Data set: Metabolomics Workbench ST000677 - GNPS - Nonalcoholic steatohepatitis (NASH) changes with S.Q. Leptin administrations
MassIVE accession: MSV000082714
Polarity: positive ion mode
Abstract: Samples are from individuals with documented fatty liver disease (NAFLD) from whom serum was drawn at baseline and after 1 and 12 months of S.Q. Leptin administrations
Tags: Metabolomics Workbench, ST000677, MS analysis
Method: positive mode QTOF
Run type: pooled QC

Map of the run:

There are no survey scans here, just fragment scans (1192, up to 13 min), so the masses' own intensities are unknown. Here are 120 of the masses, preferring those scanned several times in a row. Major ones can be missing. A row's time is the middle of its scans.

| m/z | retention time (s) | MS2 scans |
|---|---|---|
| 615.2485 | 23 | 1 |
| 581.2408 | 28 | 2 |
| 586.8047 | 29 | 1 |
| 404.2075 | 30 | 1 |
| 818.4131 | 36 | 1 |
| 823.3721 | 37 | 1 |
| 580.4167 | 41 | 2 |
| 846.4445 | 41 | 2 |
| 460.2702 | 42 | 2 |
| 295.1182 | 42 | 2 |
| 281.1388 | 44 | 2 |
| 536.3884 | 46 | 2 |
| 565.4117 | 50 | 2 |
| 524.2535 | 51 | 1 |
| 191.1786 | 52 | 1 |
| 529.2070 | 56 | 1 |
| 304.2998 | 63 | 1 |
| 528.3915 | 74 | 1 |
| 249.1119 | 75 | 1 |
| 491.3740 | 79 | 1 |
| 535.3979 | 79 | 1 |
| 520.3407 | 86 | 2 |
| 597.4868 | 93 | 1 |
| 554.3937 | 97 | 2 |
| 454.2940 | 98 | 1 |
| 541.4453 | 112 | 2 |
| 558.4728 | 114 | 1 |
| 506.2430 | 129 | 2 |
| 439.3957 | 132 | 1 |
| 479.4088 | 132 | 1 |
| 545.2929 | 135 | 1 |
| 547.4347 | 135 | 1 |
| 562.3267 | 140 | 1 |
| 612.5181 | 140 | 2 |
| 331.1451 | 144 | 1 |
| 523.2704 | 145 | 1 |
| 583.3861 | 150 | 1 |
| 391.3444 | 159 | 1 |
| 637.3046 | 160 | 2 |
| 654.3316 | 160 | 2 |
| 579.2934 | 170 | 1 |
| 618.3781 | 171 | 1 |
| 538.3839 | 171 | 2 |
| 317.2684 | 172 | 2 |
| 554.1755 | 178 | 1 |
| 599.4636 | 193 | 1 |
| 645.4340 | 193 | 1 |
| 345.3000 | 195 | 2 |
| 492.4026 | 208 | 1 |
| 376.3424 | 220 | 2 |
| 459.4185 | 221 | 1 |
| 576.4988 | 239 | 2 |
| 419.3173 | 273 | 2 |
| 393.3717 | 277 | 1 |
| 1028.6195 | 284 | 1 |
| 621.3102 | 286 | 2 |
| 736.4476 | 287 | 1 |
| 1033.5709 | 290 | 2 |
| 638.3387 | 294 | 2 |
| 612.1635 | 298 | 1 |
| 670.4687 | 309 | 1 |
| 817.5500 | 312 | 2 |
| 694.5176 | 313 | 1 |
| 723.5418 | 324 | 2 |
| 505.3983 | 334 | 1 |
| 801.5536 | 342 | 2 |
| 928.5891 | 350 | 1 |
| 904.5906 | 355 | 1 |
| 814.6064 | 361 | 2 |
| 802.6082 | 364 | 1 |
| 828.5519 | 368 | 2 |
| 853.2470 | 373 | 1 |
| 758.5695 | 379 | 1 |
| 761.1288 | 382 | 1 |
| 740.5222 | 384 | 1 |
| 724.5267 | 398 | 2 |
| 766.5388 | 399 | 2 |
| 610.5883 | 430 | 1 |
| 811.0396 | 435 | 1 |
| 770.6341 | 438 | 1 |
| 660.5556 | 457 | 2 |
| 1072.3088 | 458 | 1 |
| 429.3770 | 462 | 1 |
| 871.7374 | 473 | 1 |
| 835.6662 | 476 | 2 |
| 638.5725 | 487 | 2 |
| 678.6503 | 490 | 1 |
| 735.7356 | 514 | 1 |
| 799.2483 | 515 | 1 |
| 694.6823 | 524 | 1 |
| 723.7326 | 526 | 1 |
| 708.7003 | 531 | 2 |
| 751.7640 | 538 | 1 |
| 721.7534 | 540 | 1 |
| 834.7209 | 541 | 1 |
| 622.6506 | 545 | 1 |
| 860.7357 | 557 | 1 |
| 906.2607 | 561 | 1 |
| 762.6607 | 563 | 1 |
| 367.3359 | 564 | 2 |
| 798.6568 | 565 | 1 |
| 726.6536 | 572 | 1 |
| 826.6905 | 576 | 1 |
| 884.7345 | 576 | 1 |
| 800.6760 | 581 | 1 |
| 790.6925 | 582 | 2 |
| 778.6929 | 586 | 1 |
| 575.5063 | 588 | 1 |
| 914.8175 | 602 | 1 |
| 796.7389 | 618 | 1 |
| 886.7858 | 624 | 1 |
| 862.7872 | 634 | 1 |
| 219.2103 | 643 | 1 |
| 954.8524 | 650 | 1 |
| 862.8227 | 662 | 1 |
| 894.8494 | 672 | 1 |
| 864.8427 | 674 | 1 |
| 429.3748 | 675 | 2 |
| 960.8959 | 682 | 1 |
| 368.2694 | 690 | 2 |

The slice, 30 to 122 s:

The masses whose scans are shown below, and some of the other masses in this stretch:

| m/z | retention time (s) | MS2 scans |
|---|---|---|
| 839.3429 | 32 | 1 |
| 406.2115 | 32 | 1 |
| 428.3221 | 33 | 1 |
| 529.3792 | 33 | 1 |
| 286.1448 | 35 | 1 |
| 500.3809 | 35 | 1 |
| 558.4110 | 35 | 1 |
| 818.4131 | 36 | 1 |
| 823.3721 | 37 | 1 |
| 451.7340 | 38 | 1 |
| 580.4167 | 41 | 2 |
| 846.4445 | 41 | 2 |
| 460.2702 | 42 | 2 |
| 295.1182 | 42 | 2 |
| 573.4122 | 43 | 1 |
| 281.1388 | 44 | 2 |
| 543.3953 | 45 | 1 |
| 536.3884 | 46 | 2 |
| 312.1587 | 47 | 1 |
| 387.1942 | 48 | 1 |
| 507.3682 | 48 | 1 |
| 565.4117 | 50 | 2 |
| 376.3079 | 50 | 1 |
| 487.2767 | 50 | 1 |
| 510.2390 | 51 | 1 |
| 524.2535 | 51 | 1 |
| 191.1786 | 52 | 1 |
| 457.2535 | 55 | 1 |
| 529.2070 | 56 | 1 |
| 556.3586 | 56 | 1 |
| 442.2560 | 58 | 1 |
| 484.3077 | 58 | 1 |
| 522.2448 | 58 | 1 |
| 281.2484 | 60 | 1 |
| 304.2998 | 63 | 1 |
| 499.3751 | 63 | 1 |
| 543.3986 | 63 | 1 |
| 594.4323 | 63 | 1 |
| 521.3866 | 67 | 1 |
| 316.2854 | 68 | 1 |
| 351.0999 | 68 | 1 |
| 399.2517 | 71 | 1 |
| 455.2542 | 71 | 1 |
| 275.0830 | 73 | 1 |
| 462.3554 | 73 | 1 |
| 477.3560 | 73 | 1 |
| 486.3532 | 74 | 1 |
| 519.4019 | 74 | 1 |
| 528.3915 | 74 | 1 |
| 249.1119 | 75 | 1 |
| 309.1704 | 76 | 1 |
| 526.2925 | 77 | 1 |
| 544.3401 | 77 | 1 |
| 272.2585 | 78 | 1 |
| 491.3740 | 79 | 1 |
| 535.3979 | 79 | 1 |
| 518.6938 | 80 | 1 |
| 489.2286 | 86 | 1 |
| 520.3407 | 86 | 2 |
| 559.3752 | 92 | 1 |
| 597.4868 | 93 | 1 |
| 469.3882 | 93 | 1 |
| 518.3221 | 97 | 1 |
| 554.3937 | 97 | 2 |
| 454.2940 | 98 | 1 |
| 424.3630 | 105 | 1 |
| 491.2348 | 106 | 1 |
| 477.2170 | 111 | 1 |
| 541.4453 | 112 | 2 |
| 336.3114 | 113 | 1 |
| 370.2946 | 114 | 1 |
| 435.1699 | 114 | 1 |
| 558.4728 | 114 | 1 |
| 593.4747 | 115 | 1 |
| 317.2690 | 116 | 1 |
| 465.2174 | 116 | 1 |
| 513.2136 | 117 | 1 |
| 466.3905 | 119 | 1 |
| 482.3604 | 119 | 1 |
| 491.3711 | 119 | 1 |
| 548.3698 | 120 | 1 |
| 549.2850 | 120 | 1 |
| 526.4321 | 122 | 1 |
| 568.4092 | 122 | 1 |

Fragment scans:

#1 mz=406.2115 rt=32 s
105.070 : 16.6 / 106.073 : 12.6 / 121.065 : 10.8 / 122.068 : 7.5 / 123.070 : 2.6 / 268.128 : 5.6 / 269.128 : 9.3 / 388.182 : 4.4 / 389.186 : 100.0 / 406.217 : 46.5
By mass alone: 121.065 C8H9O+, 105.070 C8H9+.

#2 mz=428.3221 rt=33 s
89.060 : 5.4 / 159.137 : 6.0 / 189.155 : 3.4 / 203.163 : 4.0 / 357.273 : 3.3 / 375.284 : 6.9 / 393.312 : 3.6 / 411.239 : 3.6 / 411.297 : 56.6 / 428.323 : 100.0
By mass alone: 89.060 C4H9O2+.

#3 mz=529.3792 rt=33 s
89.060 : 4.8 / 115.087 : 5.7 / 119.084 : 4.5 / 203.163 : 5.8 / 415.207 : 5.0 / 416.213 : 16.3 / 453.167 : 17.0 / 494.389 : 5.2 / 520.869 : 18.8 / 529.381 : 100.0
By mass alone: 115.087 C5H11N2O+, 89.060 C4H9O2+. Commonly read as 89.060 (polyethylene glycol unit), though other structures fit.

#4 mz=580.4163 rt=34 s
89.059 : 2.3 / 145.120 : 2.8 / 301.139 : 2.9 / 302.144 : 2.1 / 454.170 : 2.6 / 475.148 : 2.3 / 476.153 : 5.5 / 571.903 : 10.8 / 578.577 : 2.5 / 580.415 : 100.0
By mass alone: 89.059 C4H9O2+. Commonly read as 89.059 (polyethylene glycol unit), though other structures fit.

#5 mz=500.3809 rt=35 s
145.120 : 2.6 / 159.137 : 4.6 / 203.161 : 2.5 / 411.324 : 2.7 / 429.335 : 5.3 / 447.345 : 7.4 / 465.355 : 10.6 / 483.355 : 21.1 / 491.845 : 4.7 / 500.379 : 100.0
Unassigned.

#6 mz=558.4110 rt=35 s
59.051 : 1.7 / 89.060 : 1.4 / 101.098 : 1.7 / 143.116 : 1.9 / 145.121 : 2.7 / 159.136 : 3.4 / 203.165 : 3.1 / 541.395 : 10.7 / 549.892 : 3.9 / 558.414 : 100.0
By mass alone: 89.060 C4H9O2+.

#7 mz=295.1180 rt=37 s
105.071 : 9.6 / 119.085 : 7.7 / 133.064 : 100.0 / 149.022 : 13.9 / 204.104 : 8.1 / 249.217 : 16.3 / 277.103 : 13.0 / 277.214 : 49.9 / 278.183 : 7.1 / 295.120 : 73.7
Mass differences fit C6H10O5 to 133.064. By mass alone: 119.085 C9H11+.

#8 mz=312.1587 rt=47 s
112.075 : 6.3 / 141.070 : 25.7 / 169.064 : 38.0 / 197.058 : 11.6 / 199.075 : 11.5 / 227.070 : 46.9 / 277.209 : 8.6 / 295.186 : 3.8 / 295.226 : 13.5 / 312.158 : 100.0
[M+H]+ of C19H21NO3; best candidate, uncertain: Piperettine, O=C(C=CC=CC=Cc1ccc2c(c1)OCO2)N1CCCCC1. Likely class: Benzodioxoles.
Peak assignments:
- 112.075 C6H10NO+
- 141.070 C11H9+
- 169.064 C12H9O+
- 199.075 C13H11O2+
- 227.070 C14H11O3+
- 312.158 C19H22NO3+ precursor
Structure candidates for C19H21NO3 [M+H]+, most likely first:
- Piperettine, O=C(C=CC=CC=Cc1ccc2c(c1)OCO2)N1CCCCC1: 69%
- none of these: 31%

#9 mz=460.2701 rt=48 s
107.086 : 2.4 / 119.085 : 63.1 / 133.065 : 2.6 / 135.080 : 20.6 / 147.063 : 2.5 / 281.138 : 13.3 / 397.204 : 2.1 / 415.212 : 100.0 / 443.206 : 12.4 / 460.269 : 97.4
Ion formula probably C26H38NO6+.
Peak assignments:
- 119.085 C9H11+
- 135.080 C9H11O+
- 281.138 C15H21O5+
- 415.212 C24H31O6+
- 460.269 C26H38NO6+ precursor

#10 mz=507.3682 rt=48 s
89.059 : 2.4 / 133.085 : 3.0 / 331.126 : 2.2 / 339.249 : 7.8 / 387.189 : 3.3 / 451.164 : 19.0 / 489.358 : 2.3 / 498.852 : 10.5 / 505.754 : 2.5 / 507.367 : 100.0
Mass differences fit H2O to 489.358. By mass alone: 89.059 C4H9O2+.

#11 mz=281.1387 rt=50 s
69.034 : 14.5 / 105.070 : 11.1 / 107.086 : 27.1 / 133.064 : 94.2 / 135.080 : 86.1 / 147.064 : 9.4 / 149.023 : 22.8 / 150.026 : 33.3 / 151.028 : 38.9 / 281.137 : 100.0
C15H21O5+; most likely C15H20O5 as [M+H]+. No structure assigned.
Peak assignments:
- 69.034 C4H5O+
- 105.070 C8H9+
- 107.086 C8H11+
- 133.064 C9H9O+
- 135.080 C9H11O+
- 147.064 C6H11O4+
- 149.023 C8H5O3+
- 281.137 C15H21O5+ precursor

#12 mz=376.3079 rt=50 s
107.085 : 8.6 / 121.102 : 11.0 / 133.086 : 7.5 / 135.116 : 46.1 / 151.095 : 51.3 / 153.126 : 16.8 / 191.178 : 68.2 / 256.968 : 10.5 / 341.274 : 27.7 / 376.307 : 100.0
By mass alone: 135.116 C10H15+, 133.086 C6H13O3+, 107.085 C8H11+.

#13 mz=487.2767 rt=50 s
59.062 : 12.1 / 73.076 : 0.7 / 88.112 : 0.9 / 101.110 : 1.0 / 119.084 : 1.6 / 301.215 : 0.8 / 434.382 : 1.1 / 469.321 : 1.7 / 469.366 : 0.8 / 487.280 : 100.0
By mass alone: 88.112 C5H14N+, 73.076 C3H9N2+.

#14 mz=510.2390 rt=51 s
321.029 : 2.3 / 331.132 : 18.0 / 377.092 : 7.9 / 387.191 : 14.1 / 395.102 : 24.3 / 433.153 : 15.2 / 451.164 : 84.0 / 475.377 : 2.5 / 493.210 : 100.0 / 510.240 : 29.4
C22H42NO8P2+; most likely C22H38O8P2 as [M+NH4]+. No structure assigned. This scan alone may not settle the call.
Peak assignments:
- 395.102 C15H25O8P2+
- 433.153 C19H31O7P2+
- 451.164 C19H33O8P2+
- 493.210 C22H39O8P2+
- 510.240 C22H42NO8P2+ precursor

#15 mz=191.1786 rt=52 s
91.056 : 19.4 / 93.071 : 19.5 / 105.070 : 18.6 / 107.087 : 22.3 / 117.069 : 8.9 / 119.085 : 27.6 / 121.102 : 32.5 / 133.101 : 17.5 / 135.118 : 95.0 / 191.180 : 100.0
Ion formula probably C14H23+. This scan alone may not settle the call.

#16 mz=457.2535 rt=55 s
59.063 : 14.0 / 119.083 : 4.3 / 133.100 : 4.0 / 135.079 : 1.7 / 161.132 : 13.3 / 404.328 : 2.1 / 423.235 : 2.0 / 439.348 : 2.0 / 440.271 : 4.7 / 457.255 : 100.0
By mass alone: 161.132 C12H17+.

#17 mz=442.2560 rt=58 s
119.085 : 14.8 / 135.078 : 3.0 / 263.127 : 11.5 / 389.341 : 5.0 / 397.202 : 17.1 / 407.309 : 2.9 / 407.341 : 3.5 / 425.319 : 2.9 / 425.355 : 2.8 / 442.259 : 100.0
By mass alone: 119.085 C9H11+.

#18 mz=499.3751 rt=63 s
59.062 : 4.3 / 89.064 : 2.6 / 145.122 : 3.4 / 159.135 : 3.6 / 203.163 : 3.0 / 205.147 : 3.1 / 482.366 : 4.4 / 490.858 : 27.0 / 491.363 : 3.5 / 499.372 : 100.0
By mass alone: 145.122 C8H17O2+.

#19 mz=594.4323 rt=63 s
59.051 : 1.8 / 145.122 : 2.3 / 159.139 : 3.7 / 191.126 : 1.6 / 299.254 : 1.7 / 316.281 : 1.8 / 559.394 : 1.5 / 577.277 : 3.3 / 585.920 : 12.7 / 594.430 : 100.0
Mass differences fit H2O + NH3 to 559.394.

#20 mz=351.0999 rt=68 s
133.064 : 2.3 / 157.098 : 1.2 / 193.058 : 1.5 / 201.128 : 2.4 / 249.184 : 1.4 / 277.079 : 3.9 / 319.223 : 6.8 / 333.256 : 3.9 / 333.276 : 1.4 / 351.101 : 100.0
The ion is C19H20KO4+. Another ion of the same compound would help confirm this.

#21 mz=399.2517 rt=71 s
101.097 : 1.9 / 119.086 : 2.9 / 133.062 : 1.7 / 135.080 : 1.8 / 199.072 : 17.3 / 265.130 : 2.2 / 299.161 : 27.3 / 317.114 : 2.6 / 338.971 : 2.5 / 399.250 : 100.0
[M+H]+ of C18H39O7P; best candidate, uncertain: Tri(butoxyethyl)phosphate, CCCCOCCOP(=O)(OCCOCCCC)OCCOCCCC. Likely class: Organic phosphoric acids and derivatives.
Peak assignments:
- 119.086 C9H11+
- 135.080 C9H11O+
- 199.072 C6H16O5P+
- 299.161 C12H28O6P+
- 399.250 C18H40O7P+ precursor
Structure candidates for C18H39O7P [M+H]+, most likely first:
- Tri(butoxyethyl)phosphate, CCCCOCCOP(=O)(OCCOCCCC)OCCOCCCC: 71%
- tris[1-(2-methylpropoxy)ethyl] phosphate, CC(C)COC(C)OP(=O)(OC(C)OCC(C)C)OC(C)OCC(C)C: 6%
- tris(1-propoxypropyl) phosphate, CCCOC(CC)OP(=O)(OC(CC)OCCC)OC(CC)OCCC: 3%
- none of these: 20%

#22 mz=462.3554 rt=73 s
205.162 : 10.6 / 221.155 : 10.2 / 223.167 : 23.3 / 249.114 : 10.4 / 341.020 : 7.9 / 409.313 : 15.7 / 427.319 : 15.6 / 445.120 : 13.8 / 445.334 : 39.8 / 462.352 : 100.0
Unassigned.

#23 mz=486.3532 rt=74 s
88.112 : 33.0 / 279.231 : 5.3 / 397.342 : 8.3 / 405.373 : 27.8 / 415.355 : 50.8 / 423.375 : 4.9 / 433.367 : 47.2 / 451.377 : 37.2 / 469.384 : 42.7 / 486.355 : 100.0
By mass alone: 88.112 C5H14N+.

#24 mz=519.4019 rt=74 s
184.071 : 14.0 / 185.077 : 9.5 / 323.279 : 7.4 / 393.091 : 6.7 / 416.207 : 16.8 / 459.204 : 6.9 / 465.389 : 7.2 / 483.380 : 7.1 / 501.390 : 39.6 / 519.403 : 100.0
Mass differences fit H2O to 501.390, 2 H2O to 483.380.

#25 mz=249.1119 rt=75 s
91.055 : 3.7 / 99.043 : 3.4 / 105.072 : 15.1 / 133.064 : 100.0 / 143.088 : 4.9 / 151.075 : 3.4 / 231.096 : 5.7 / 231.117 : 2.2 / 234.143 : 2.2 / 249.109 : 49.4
Tentative formulas, best first: C14H17O4+ 0.70. Top candidate: [M+H]+ of C14H16O4.

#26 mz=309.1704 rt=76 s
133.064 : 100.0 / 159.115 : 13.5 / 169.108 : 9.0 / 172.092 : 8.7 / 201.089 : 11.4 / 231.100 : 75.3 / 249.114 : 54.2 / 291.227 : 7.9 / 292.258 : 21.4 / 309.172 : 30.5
Ion formula probably C17H25O5+. This spectrum alone may not be enough to confirm it.
Peak assignments:
- 133.064 C9H9O+
- 231.100 C14H15O3+
- 309.172 C17H25O5+ precursor
Structure candidates for C17H24O5 [M+H]+, most likely first:
- 15-decalonectrin, CC(=O)OC1CC2(C)C3(CO)CCC(C)=CC3OC1C21CO1: 12%
- none of these: 88%

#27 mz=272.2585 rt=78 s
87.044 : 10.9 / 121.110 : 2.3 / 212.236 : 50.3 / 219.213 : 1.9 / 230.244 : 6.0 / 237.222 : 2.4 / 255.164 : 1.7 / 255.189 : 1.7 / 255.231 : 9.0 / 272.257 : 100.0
Ion formula probably C16H34NO2+. This scan alone may not settle the call.
Peak assignments:
- 87.044 C4H7O2+
- 212.236 C14H30N+
- 237.222 C16H29O+
- 255.231 C16H31O2+
- 272.257 C16H34NO2+ precursor

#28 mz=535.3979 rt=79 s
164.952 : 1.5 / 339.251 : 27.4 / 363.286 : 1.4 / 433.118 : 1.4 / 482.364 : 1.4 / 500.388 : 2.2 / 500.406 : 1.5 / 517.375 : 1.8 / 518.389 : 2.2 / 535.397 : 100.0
C30H56NaO6+; most likely C30H56O6 as [M+Na]+. No structure assigned. Another ion of the same compound would help confirm this.
Peak assignments:
- 363.286 C21H40NaO3+
- 535.397 C30H56NaO6+ precursor

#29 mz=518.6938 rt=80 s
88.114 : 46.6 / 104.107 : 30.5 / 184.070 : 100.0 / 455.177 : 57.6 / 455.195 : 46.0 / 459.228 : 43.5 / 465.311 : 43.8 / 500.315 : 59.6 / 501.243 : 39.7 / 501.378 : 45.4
By mass alone: 104.107 C5H14NO+. Commonly read as 104.107 (choline), though other structures fit.

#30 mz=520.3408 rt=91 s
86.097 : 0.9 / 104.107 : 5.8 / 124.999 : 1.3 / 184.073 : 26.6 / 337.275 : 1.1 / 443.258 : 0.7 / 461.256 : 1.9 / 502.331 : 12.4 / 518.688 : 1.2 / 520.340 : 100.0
Level 3: LPC 18:2 | C26H50NO7P | [M+H]+.
Peak assignments:
- 104.107 C5H14NO+
- 124.999 C2H6O4P+
- 184.073 C5H15NO4P+
- 502.331 C26H49NO6P+
- 520.340 C26H51NO7P+ precursor

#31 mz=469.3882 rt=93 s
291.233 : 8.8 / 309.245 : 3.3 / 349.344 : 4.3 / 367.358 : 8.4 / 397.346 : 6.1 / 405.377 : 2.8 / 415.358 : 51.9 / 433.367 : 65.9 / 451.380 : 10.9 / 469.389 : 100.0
C28H53O5+; most likely C28H52O5 as [M+H]+. No structure assigned.
Peak assignments:
- 367.358 C24H47O2+
- 397.346 C28H45O+
- 415.358 C28H47O2+
- 433.367 C28H49O3+
- 451.380 C28H51O4+
- 469.389 C28H53O5+ precursor

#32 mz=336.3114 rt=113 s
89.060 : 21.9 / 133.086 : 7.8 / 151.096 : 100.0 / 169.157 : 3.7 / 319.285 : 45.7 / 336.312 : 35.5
[M+NH4]+ of C18H38O4; probably Triethylene Glycol Monododecyl Ether, CCCCCCCCCCCCOCCOCCOCCO or a near isomer. Likely class: Organooxygen compounds.
Peak assignments:
- 151.096 C6H15O4+
- 319.285 C18H39O4+
- 336.312 C18H42NO4+ precursor

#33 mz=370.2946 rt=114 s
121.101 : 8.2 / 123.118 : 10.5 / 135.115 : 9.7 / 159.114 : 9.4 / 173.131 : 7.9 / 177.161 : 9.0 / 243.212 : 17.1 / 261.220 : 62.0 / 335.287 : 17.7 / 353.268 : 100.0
Tentative formulas, best first: C21H40NO4+ 0.77. Top candidate: [M+NH4]+ of C21H36O4. Assuming C21H40NO4+: fragments: 353.268 C21H37O4+, 261.220 C18H29O+, 173.131 C13H17+, 121.101 C9H13+. Mass differences fit NH3 to 353.268.

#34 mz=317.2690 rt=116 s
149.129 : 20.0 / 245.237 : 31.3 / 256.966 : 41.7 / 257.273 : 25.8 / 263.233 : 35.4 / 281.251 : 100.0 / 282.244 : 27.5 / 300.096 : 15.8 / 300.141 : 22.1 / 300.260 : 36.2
Ion formula probably C18H37O4+.

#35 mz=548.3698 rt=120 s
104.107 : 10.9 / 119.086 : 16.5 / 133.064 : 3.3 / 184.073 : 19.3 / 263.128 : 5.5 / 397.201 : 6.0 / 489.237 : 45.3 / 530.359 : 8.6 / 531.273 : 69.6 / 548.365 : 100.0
The ion is C28H55NO7P+.

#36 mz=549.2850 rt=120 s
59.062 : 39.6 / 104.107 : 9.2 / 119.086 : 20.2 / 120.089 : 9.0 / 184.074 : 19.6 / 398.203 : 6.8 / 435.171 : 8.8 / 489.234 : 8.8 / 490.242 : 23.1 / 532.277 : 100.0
By mass alone: 119.086 C9H11+, 104.107 C5H14NO+.

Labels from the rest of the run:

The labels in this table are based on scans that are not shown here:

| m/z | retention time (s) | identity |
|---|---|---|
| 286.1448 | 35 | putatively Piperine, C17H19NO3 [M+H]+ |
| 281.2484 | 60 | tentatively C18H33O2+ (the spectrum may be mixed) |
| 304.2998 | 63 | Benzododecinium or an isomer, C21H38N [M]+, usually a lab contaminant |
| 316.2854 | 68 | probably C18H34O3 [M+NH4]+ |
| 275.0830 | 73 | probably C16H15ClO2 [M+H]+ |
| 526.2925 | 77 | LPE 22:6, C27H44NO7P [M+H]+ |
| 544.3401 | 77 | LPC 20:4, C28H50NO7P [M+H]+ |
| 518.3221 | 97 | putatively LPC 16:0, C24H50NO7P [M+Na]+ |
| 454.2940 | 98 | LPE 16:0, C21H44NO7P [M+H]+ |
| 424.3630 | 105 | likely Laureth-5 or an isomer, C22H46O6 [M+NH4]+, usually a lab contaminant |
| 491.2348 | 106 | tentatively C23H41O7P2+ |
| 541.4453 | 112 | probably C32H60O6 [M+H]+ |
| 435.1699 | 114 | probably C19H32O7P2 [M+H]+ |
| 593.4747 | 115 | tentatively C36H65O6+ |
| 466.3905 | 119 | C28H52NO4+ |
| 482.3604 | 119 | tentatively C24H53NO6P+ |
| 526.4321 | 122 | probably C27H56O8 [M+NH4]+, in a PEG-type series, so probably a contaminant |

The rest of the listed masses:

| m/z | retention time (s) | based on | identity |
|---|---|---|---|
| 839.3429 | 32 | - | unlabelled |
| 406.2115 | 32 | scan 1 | unlabelled |
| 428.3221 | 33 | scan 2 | unlabelled |
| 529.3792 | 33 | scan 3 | unlabelled |
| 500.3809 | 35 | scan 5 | unlabelled |
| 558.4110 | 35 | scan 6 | unlabelled |
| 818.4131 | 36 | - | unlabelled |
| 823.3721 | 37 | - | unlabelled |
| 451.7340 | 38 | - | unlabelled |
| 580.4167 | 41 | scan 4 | unlabelled |
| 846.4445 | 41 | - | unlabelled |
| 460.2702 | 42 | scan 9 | tentatively C26H38NO6+ |
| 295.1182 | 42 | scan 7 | unlabelled |
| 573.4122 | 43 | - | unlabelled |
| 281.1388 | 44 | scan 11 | probably C15H20O5 [M+H]+ |
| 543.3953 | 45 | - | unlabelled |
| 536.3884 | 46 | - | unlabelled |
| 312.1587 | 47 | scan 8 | tentatively Piperettine, C19H21NO3 [M+H]+ |
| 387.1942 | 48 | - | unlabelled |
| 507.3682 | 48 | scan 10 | unlabelled |
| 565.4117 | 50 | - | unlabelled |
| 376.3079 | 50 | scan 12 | unlabelled |
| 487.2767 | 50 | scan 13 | unlabelled |
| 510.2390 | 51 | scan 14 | probably C22H38O8P2 [M+NH4]+ |
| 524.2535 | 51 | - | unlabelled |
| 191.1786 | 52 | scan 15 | tentatively C14H23+ |
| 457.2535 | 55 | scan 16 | unlabelled |
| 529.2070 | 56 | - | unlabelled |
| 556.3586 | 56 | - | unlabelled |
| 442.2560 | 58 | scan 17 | unlabelled |
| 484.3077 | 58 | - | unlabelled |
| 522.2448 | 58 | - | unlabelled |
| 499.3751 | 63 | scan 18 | unlabelled |
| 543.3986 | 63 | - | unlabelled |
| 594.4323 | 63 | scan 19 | unlabelled |
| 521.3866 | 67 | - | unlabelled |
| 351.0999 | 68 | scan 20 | probably C19H20KO4+ |
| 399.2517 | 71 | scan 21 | tentatively Tri(butoxyethyl)phosphate, C18H39O7P [M+H]+, usually a lab contaminant |
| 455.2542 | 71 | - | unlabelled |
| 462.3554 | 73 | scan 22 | unlabelled |
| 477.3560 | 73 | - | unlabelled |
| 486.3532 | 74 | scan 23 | unlabelled |
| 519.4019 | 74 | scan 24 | unlabelled |
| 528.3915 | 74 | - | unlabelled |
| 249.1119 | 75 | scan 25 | unlabelled |
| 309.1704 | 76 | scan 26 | tentatively C17H25O5+ |
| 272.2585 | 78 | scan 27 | tentatively C16H34NO2+ |
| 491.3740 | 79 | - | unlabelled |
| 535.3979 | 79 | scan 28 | probably C30H56O6 [M+Na]+ |
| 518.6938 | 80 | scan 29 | unlabelled |
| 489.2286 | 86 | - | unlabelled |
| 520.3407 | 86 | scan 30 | LPC 18:2, C26H50NO7P [M+H]+ |
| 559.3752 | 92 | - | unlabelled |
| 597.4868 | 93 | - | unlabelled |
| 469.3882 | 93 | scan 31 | probably C28H52O5 [M+H]+ |
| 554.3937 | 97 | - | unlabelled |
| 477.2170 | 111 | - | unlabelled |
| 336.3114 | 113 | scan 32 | likely Triethylene Glycol Monododecyl Ether or an isomer, C18H38O4 [M+NH4]+, usually a lab contaminant |
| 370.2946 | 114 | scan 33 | unlabelled |
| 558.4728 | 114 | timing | probably [M+NH4]+ of the molecule that gives 541.4453 (C32H60O6) |
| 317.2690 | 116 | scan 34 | tentatively C18H37O4+ |
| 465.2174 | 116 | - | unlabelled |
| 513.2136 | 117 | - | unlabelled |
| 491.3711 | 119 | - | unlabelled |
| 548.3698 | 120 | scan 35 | probably C28H55NO7P+ |
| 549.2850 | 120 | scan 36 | unlabelled |
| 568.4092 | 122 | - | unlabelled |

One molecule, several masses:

- At 112 s, 2 masses probably come from one molecule, C32H60O6: 541.4453 [M+H]+ and 558.4728 [M+NH4]+.